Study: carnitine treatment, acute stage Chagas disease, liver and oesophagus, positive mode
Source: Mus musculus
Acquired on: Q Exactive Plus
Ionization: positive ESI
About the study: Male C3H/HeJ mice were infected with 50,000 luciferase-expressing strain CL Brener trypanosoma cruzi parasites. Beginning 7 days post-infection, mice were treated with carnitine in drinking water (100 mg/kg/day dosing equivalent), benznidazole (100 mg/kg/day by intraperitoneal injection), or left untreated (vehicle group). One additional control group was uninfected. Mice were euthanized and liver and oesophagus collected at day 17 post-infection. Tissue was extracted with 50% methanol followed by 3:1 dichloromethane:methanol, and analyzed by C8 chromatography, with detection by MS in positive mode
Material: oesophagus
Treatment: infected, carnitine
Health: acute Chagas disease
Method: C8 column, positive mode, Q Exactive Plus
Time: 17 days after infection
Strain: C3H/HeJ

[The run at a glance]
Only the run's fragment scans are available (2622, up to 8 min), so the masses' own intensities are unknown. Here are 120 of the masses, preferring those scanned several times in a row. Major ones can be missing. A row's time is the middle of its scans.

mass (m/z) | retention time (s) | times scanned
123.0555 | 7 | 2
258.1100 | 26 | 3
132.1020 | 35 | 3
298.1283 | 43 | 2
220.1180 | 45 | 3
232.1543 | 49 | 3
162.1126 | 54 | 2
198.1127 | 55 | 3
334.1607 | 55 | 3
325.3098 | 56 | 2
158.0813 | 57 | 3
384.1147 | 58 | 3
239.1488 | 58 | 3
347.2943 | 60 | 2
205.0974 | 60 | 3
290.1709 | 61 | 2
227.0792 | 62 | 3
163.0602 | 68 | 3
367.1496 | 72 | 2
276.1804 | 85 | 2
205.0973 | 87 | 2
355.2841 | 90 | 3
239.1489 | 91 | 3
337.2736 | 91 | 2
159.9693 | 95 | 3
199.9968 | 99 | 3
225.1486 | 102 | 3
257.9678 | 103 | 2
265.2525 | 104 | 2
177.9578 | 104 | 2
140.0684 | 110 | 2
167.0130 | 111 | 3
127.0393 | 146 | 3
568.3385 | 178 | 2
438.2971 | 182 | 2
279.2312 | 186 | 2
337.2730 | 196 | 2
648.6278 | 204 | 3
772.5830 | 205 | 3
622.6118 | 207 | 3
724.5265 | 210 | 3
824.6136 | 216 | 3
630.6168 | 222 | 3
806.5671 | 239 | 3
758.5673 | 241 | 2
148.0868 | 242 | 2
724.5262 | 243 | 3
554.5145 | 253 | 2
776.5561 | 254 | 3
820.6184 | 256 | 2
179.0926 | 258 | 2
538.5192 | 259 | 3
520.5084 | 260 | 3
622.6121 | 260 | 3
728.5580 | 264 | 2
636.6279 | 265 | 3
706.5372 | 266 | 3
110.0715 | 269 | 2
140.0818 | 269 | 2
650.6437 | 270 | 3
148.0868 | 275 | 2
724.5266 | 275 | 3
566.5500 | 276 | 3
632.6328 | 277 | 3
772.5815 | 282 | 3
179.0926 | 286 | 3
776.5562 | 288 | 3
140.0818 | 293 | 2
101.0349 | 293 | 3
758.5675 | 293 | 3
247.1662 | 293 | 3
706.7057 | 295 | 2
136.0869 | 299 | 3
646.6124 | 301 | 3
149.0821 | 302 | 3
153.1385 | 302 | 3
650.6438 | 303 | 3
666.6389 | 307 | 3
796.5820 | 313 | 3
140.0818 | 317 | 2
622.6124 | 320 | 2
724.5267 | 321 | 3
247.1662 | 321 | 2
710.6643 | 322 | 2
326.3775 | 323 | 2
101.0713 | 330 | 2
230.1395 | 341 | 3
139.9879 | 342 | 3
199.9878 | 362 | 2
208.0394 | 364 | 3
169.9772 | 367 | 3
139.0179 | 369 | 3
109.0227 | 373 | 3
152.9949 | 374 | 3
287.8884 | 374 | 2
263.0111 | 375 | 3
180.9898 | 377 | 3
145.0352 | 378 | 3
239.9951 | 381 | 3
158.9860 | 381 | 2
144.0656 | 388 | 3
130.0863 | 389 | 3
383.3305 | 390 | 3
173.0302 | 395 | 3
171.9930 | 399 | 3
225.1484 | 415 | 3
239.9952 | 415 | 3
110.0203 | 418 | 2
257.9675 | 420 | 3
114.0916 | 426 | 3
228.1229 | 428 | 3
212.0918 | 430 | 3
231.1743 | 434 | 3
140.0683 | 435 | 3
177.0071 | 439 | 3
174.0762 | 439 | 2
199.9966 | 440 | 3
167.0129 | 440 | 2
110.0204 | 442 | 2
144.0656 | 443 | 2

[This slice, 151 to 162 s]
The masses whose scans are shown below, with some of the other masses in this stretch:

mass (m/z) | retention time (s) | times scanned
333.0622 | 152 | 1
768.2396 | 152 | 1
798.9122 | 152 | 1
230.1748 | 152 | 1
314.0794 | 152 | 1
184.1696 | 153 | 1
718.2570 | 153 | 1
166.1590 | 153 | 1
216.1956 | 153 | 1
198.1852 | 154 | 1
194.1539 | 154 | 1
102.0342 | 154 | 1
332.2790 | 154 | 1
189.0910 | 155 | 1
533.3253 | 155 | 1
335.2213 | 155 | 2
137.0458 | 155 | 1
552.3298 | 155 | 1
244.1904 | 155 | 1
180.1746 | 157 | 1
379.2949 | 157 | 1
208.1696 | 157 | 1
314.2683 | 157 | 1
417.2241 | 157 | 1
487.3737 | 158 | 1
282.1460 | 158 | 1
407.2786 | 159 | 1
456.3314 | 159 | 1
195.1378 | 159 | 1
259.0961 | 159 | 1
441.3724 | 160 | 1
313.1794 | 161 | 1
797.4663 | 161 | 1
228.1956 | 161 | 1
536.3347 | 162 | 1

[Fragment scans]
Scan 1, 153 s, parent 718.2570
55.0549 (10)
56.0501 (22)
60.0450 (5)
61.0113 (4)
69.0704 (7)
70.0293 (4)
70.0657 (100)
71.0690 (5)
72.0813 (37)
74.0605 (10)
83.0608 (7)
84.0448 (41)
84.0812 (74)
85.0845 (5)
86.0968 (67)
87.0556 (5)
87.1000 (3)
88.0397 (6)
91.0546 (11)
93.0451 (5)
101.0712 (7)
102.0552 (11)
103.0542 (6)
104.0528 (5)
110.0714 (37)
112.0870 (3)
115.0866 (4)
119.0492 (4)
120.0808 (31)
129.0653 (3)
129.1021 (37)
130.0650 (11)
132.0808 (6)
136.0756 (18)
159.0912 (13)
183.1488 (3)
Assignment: By mass alone: 159.0912 C10H11N2+, 132.0808 C9H10N+, 130.0650 C9H8N+, 120.0808 C8H10N+, 110.0714 C5H8N3+, 103.0542 C8H7+, 102.0552 C4H8NO2+, 101.0712 C4H9N2O+, 93.0451 C5H5N2+, 91.0546 C7H7+, 88.0397 C3H6NO2+, 87.0556 C3H7N2O+, 86.0968 C5H12N+, 84.0812 C5H10N+, 84.0448 C4H6NO+, 83.0608 C4H7N2+, 74.0605 C3H8NO+, 72.0813 C4H10N+, 70.0657 C4H8N+, 69.0704 C5H9+, 60.0450 C2H6NO+, 56.0501 C3H6N+, 55.0549 C4H7+. Often a marker: 120.0808 (phenylalanine immonium), 110.0714 (histidine immonium), 86.0968 (leucine or isoleucine immonium); isomers are possible.

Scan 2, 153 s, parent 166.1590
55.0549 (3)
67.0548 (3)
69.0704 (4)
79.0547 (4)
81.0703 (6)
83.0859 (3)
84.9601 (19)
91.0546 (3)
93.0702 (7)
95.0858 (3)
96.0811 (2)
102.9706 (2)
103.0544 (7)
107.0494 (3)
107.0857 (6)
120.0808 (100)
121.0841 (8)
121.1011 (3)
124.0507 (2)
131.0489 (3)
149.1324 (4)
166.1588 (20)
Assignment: Best ion formula, uncertain: C11H20N+. May be an in-source fragment. Some main peaks are unassigned, so the spectrum may be mixed.

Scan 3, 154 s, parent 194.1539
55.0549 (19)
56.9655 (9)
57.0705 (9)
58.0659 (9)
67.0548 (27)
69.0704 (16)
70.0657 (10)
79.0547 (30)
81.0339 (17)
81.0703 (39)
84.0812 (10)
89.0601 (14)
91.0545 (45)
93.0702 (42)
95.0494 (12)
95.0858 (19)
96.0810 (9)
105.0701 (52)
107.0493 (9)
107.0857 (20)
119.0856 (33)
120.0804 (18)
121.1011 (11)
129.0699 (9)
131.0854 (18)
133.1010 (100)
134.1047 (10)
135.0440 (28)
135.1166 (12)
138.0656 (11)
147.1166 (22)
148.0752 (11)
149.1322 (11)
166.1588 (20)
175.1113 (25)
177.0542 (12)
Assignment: Best ion formula, uncertain: C12H20NO+.
Assigned peaks: 55.0549 = C4H7+; 57.0705 = C4H9+; 58.0659 = C3H8N+; 67.0548 = C5H7+; 69.0704 = C5H9+; 70.0657 = C4H8N+; 79.0547 = C6H7+; 81.0339 = C5H5O+; 81.0703 = C6H9+; 84.0812 = C5H10N+; 91.0545 = C7H7+; 93.0702 = C7H9+; 95.0494 = C6H7O+ (loss of C6H13N); 95.0858 = C7H11+ (loss of C5H9NO); 96.0810 = C6H10N+ (loss of C6H10O); 105.0701 = C8H9+ (loss of C4H11NO); 107.0493 = C7H7O+ (loss of C5H13N); 107.0857 = C8H11+ (loss of C4H9NO); 119.0856 = C9H11+ (loss of C3H9NO); 120.0804 = C8H10N+ (loss of C4H10O); 121.1011 = C9H13+ (loss of C3H7NO); 131.0854 = C10H11+; 133.1010 = C10H13+ (loss of C2H7NO); 135.1166 = C10H15+ (loss of C2H5NO); 147.1166 = C11H15+ (loss of CH5NO); 149.1322 = C11H17+ (loss of CH3NO); 166.1588 = C11H20N+ (loss of CO)

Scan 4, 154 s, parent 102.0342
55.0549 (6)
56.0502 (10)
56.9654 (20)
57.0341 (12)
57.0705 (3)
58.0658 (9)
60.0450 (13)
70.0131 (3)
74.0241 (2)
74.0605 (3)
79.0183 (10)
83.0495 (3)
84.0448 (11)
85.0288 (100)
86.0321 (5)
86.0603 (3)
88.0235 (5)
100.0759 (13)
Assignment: Unknown.

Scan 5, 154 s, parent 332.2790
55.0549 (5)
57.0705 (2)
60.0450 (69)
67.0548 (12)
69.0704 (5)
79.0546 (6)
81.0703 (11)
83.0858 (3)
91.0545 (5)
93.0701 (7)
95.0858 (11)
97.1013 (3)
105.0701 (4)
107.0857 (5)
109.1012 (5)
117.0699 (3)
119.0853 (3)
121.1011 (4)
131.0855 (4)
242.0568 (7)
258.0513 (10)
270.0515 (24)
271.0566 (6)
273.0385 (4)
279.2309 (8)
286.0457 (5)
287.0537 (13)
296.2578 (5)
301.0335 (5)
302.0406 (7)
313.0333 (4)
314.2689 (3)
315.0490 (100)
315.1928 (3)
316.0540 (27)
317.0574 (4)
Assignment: Best ion formula, uncertain: C18H38NO4+. This ion alone may not settle the call.

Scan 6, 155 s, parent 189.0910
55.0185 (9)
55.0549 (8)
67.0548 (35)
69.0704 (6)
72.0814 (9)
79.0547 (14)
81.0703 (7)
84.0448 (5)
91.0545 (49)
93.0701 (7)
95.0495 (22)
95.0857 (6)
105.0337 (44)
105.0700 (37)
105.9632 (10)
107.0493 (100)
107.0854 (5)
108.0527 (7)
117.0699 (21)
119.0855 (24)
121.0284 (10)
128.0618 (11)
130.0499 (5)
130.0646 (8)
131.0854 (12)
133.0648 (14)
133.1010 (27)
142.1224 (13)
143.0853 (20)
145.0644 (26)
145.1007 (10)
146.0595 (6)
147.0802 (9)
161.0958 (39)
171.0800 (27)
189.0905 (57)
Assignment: Composition C12H13O2+; not identified further.
Assigned peaks: 55.0185 = C3H3O+; 55.0549 = C4H7+; 67.0548 = C5H7+; 69.0704 = C5H9+; 79.0547 = C6H7+; 81.0703 = C6H9+; 91.0545 = C7H7+ (loss of C5H6O2); 93.0701 = C7H9+ (loss of C5H4O2); 95.0495 = C6H7O+ (loss of C6H6O); 105.0337 = C7H5O+ (loss of C5H8O); 105.0700 = C8H9+ (loss of C4H4O2); 107.0493 = C7H7O+ (loss of C5H6O); 107.0854 = C8H11+ (loss of C4H2O2); 117.0699 = C9H9+ (loss of C3H4O2); 119.0855 = C9H11+ (loss of C3H2O2); 121.0284 = C7H5O2+ (loss of C5H8); 128.0618 = C10H8+•; 131.0854 = C10H11+ (loss of C2H2O2); 133.0648 = C9H9O+ (loss of C3H4O); 133.1010 = C10H13+ (loss of C2O2); 143.0853 = C11H11+ (loss of CH2O2); 145.0644 = C10H9O+ (loss of C2H4O); 145.1007 = C11H13+ (loss of CO2); 147.0802 = C10H11O+ (loss of C2H2O); 161.0958 = C11H13O+ (loss of CO); 171.0800 = C12H11O+ (loss of H2O); 189.0905 = C12H13O2+ (precursor)

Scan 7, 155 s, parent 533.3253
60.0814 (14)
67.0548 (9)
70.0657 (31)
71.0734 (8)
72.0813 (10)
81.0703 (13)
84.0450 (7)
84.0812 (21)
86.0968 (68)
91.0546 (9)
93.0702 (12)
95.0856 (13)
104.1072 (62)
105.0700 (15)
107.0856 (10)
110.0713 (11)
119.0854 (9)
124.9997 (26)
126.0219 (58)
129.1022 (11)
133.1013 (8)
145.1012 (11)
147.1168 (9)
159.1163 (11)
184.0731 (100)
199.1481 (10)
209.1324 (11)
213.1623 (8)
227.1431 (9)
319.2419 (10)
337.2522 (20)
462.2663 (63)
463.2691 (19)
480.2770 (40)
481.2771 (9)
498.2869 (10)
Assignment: By mass alone: 147.1168 C11H15+, 145.1012 C11H13+, 133.1013 C10H13+, 119.0854 C9H11+, 110.0713 C5H8N3+, 107.0856 C8H11+, 105.0700 C8H9+, 104.1072 C5H14NO+, 95.0856 C7H11+, 93.0702 C7H9+, 91.0546 C7H7+, 86.0968 C5H12N+, 84.0812 C5H10N+, 84.0450 C4H6NO+, 81.0703 C6H9+, 72.0813 C4H10N+, 70.0657 C4H8N+, 67.0548 C5H7+, 60.0814 C3H10N+. Often a marker: 104.1072 (choline), 84.0812 (lysine or pipecolate immonium), 70.0657 (proline immonium); isomers are possible. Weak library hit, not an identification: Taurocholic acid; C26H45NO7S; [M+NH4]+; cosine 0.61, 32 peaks.

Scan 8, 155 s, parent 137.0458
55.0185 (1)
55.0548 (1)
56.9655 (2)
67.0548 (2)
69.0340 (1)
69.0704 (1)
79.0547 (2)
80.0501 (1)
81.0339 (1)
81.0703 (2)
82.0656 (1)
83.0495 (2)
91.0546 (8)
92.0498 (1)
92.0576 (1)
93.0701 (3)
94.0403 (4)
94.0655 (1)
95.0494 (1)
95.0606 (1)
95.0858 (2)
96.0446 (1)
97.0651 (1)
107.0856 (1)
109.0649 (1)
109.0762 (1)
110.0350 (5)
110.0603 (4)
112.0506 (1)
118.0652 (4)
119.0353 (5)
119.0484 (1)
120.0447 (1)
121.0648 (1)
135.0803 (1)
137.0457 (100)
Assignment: Ion C5H5N4O+, likely [M+H]+ of C5H4N4O; structure open.

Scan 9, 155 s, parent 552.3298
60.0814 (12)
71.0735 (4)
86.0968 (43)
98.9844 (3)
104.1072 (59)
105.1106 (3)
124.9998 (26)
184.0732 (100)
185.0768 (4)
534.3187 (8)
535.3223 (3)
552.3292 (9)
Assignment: Tentatively the lipid LPC 18:2;O2 (C26H50NO9P, [M+H]+).
Assigned peaks: 60.0814 = C3H10N+; 86.0968 = C5H12N+; 104.1072 = C5H14NO+; 124.9998 = C2H6O4P+; 184.0732 = C5H15NO4P+; 534.3187 = C26H49NO8P+ (loss of H2O); 552.3292 = C26H51NO9P+ (precursor)

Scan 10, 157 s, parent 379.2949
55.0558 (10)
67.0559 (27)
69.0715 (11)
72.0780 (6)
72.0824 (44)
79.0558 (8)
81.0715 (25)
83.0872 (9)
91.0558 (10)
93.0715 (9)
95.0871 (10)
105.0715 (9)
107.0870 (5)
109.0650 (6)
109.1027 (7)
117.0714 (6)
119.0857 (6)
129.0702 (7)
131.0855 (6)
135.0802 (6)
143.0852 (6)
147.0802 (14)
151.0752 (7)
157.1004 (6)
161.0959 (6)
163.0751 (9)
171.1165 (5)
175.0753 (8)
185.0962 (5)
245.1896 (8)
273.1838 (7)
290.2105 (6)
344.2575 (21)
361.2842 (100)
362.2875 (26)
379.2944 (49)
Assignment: Best ion formula, uncertain: C22H39N2O3+. A better scan would help confirm this.
Assigned peaks: 109.0650 = C7H9O+; 119.0857 = C9H11+; 129.0702 = C10H9+; 131.0855 = C10H11+; 135.0802 = C9H11O+; 143.0852 = C11H11+; 147.0802 = C10H11O+; 151.0752 = C9H11O2+; 161.0959 = C11H13O+; 163.0751 = C10H11O2+; 171.1165 = C13H15+; 175.0753 = C11H11O2+; 185.0962 = C13H13O+; 245.1896 = C17H25O+; 344.2575 = C22H34NO2+ (loss of H2O + NH3); 361.2842 = C22H37N2O2+ (loss of H2O); 379.2944 = C22H39N2O3+ (precursor)

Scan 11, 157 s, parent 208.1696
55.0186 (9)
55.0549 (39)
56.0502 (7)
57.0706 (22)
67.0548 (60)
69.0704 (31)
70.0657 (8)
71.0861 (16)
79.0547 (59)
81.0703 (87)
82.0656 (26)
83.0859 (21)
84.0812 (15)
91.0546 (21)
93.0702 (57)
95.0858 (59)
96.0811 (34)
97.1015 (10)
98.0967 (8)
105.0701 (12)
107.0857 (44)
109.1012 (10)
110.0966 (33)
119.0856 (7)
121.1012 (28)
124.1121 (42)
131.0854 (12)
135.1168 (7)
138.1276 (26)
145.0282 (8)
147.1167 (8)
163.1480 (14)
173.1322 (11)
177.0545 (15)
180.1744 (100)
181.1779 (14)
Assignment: Composition C13H22NO+; not identified further.
Assigned peaks: 55.0186 = C3H3O+; 55.0549 = C4H7+; 56.0502 = C3H6N+; 57.0706 = C4H9+; 67.0548 = C5H7+; 69.0704 = C5H9+; 70.0657 = C4H8N+; 71.0861 = C5H11+; 79.0547 = C6H7+; 81.0703 = C6H9+; 82.0656 = C5H8N+; 83.0859 = C6H11+; 84.0812 = C5H10N+; 91.0546 = C7H7+; 93.0702 = C7H9+; 95.0858 = C7H11+; 96.0811 = C6H10N+; 97.1015 = C7H13+; 98.0967 = C6H12N+; 105.0701 = C8H9+; 107.0857 = C8H11+; 109.1012 = C8H13+ (loss of C5H9NO); 110.0966 = C7H12N+ (loss of C6H10O); 119.0856 = C9H11+ (loss of C4H11NO); 121.1012 = C9H13+ (loss of C4H9NO); 124.1121 = C8H14N+ (loss of C5H8O); 131.0854 = C10H11+; 135.1168 = C10H15+ (loss of C3H7NO); 138.1276 = C9H16N+ (loss of C4H6O); 147.1167 = C11H15+ (loss of C2H7NO); 163.1480 = C12H19+ (loss of CH3NO); 173.1322 = C13H17+ (loss of H2O + NH3); 180.1744 = C12H22N+ (loss of CO)

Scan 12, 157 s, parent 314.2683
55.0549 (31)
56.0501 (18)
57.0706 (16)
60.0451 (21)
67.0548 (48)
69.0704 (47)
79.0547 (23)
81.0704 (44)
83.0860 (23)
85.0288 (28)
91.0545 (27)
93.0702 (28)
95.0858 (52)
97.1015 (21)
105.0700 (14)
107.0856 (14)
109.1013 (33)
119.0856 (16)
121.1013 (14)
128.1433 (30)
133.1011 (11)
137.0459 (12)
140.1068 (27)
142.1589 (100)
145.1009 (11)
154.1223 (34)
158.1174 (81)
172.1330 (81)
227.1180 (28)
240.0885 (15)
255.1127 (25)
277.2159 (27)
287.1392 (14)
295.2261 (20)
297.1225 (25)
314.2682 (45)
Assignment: Composition C18H36NO3+; not identified further.
Assigned peaks: 55.0549 = C4H7+; 56.0501 = C3H6N+; 57.0706 = C4H9+; 60.0451 = C2H6NO+; 67.0548 = C5H7+; 69.0704 = C5H9+; 79.0547 = C6H7+; 81.0704 = C6H9+; 83.0860 = C6H11+; 85.0288 = C4H5O2+; 91.0545 = C7H7+; 93.0702 = C7H9+; 95.0858 = C7H11+; 97.1015 = C7H13+; 105.0700 = C8H9+; 107.0856 = C8H11+; 109.1013 = C8H13+; 119.0856 = C9H11+; 121.1013 = C9H13+; 128.1433 = C8H18N+; 133.1011 = C10H13+; 140.1068 = C8H14NO+; 142.1589 = C9H20N+; 145.1009 = C11H13+; 154.1223 = C9H16NO+; 158.1174 = C8H16NO2+; 172.1330 = C9H18NO2+; 314.2682 = C18H36NO3+ (precursor)

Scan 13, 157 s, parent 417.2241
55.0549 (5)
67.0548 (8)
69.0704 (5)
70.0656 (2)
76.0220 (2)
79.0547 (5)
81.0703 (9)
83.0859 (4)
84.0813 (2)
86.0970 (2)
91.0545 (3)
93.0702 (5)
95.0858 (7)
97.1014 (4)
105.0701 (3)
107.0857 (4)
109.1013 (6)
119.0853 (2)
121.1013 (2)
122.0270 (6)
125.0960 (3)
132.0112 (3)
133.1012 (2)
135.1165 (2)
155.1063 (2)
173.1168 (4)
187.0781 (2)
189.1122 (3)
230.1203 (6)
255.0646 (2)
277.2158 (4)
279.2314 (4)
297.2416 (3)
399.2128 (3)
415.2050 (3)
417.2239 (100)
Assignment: By mass alone: 135.1165 C10H15+, 133.1012 C10H13+, 121.1013 C9H13+, 119.0853 C9H11+, 109.1013 C8H13+, 107.0857 C8H11+, 105.0701 C8H9+, 97.1014 C7H13+, 95.0858 C7H11+, 93.0702 C7H9+, 91.0545 C7H7+, 86.0970 C5H12N+, 84.0813 C5H10N+, 83.0859 C6H11+, 81.0703 C6H9+, 79.0547 C6H7+, 70.0656 C4H8N+, 69.0704 C5H9+, 67.0548 C5H7+, 55.0549 C4H7+. Often a marker: 91.0545 (benzyl or tropylium), 86.0970 (leucine or isoleucine immonium), 84.0813 (lysine or pipecolate immonium); isomers are possible. Tentative formulas, best first: C19H33N2O8+ 0.14.

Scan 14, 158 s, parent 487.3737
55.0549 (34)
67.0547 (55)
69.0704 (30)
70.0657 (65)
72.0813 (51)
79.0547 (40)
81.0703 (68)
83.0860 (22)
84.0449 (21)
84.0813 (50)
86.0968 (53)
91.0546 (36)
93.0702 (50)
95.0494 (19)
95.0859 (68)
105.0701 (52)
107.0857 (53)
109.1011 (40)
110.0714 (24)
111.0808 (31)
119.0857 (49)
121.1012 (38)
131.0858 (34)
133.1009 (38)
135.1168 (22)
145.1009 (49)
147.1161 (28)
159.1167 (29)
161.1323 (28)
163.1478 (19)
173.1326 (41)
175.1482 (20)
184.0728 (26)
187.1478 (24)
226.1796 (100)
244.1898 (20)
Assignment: Best ion formula, uncertain: C26H51N2O6+. This ion alone may not settle the call.
Assigned peaks: 55.0549 = C4H7+; 67.0547 = C5H7+; 69.0704 = C5H9+; 70.0657 = C4H8N+; 72.0813 = C4H10N+; 79.0547 = C6H7+; 81.0703 = C6H9+; 83.0860 = C6H11+; 84.0449 = C4H6NO+; 84.0813 = C5H10N+; 86.0968 = C5H12N+; 91.0546 = C7H7+; 93.0702 = C7H9+; 95.0494 = C6H7O+; 95.0859 = C7H11+; 105.0701 = C8H9+; 107.0857 = C8H11+; 109.1011 = C8H13+; 111.0808 = C7H11O+; 119.0857 = C9H11+; 121.1012 = C9H13+; 131.0858 = C10H11+; 133.1009 = C10H13+; 135.1168 = C10H15+; 145.1009 = C11H13+; 159.1167 = C12H15+; 161.1323 = C12H17+; 163.1478 = C12H19+; 173.1326 = C13H17+; 175.1482 = C13H19+; 187.1478 = C14H19+; 226.1796 = C13H24NO2+

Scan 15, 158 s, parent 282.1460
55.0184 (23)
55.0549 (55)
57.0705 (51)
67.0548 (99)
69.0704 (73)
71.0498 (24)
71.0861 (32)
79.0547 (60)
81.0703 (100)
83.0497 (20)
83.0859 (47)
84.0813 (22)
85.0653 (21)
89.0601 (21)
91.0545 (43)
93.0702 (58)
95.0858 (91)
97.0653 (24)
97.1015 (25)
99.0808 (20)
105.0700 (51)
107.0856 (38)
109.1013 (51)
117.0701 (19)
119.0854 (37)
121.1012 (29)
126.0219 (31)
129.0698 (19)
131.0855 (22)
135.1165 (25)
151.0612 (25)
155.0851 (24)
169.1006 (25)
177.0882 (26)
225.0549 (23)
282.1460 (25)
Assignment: Best ion formula, uncertain: C13H25KNO3+. This ion alone may not settle the call.
Assigned peaks: 55.0184 = C3H3O+; 55.0549 = C4H7+; 57.0705 = C4H9+; 67.0548 = C5H7+; 69.0704 = C5H9+; 71.0498 = C4H7O+; 71.0861 = C5H11+; 79.0547 = C6H7+; 81.0703 = C6H9+; 83.0497 = C5H7O+; 83.0859 = C6H11+; 84.0813 = C5H10N+; 85.0653 = C5H9O+; 91.0545 = C7H7+; 93.0702 = C7H9+; 95.0858 = C7H11+; 97.0653 = C6H9O+; 97.1015 = C7H13+; 99.0808 = C6H11O+; 105.0700 = C8H9+; 107.0856 = C8H11+; 109.1013 = C8H13+; 117.0701 = C9H9+; 119.0854 = C9H11+; 121.1012 = C9H13+; 129.0698 = C10H9+; 131.0855 = C10H11+; 135.1165 = C10H15+; 282.1460 = C13H25KNO3+ (precursor)

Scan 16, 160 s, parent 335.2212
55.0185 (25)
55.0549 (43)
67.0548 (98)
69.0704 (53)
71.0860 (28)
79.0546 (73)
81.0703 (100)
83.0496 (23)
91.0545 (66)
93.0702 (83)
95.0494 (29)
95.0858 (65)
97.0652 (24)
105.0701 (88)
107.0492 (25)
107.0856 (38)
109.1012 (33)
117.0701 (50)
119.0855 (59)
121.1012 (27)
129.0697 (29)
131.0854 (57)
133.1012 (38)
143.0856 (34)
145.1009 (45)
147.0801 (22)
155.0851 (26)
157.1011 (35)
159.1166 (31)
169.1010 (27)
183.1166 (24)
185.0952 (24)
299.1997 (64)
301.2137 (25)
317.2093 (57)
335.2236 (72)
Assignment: Composition C20H31O4+; not identified further.
Assigned peaks: 55.0185 = C3H3O+; 55.0549 = C4H7+; 67.0548 = C5H7+; 69.0704 = C5H9+; 71.0860 = C5H11+; 79.0546 = C6H7+; 81.0703 = C6H9+; 83.0496 = C5H7O+; 91.0545 = C7H7+; 93.0702 = C7H9+; 95.0494 = C6H7O+; 95.0858 = C7H11+; 97.0652 = C6H9O+; 105.0701 = C8H9+; 107.0492 = C7H7O+; 107.0856 = C8H11+; 109.1012 = C8H13+; 117.0701 = C9H9+; 119.0855 = C9H11+; 121.1012 = C9H13+; 129.0697 = C10H9+; 131.0854 = C10H11+; 133.1012 = C10H13+; 143.0856 = C11H11+; 145.1009 = C11H13+; 147.0801 = C10H11O+; 155.0851 = C12H11+; 157.1011 = C12H13+; 159.1166 = C12H15+; 169.1010 = C13H13+; 183.1166 = C14H15+; 299.1997 = C20H27O2+ (loss of 2 H2O); 335.2236 = C20H31O4+ (precursor)

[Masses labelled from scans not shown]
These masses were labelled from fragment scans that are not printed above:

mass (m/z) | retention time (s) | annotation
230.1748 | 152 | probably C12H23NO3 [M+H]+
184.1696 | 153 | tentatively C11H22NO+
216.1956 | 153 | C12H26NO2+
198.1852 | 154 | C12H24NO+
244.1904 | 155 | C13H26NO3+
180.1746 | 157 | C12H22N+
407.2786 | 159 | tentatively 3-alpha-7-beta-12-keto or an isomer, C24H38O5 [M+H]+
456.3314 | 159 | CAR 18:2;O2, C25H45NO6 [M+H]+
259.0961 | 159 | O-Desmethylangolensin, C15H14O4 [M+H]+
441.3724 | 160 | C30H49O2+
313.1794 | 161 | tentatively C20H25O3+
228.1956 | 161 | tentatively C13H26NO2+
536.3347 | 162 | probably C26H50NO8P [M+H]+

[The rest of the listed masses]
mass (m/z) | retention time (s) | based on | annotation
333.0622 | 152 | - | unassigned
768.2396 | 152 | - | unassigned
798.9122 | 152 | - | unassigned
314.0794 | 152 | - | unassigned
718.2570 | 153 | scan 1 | unassigned
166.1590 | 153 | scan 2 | tentatively C11H20N+ (the spectrum may be mixed)
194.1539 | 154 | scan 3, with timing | probably [M+H-2H2O]+ of the molecule that gives 230.1748 (C12H23NO3)
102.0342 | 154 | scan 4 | unassigned
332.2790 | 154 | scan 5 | tentatively C18H38NO4+
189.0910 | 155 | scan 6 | C12H13O2+
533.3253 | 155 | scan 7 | unassigned
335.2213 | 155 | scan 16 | C20H31O4+
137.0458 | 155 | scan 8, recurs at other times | probably C5H4N4O [M+H]+ (perhaps background, or a peak's tail)
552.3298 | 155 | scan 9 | tentatively LPC 18:2;O2, C26H50NO9P [M+H]+
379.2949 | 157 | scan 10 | tentatively C22H39N2O3+
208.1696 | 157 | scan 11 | C13H22NO+
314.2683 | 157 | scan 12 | C18H36NO3+
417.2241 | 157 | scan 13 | unassigned
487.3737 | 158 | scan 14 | tentatively C26H51N2O6+
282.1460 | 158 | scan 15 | tentatively C13H25KNO3+
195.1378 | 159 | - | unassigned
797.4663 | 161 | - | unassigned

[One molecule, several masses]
- At 152 s, 2 masses probably come from one molecule, C12H23NO3: 230.1748 [M+H]+ and 194.1539 [M+H-2H2O]+.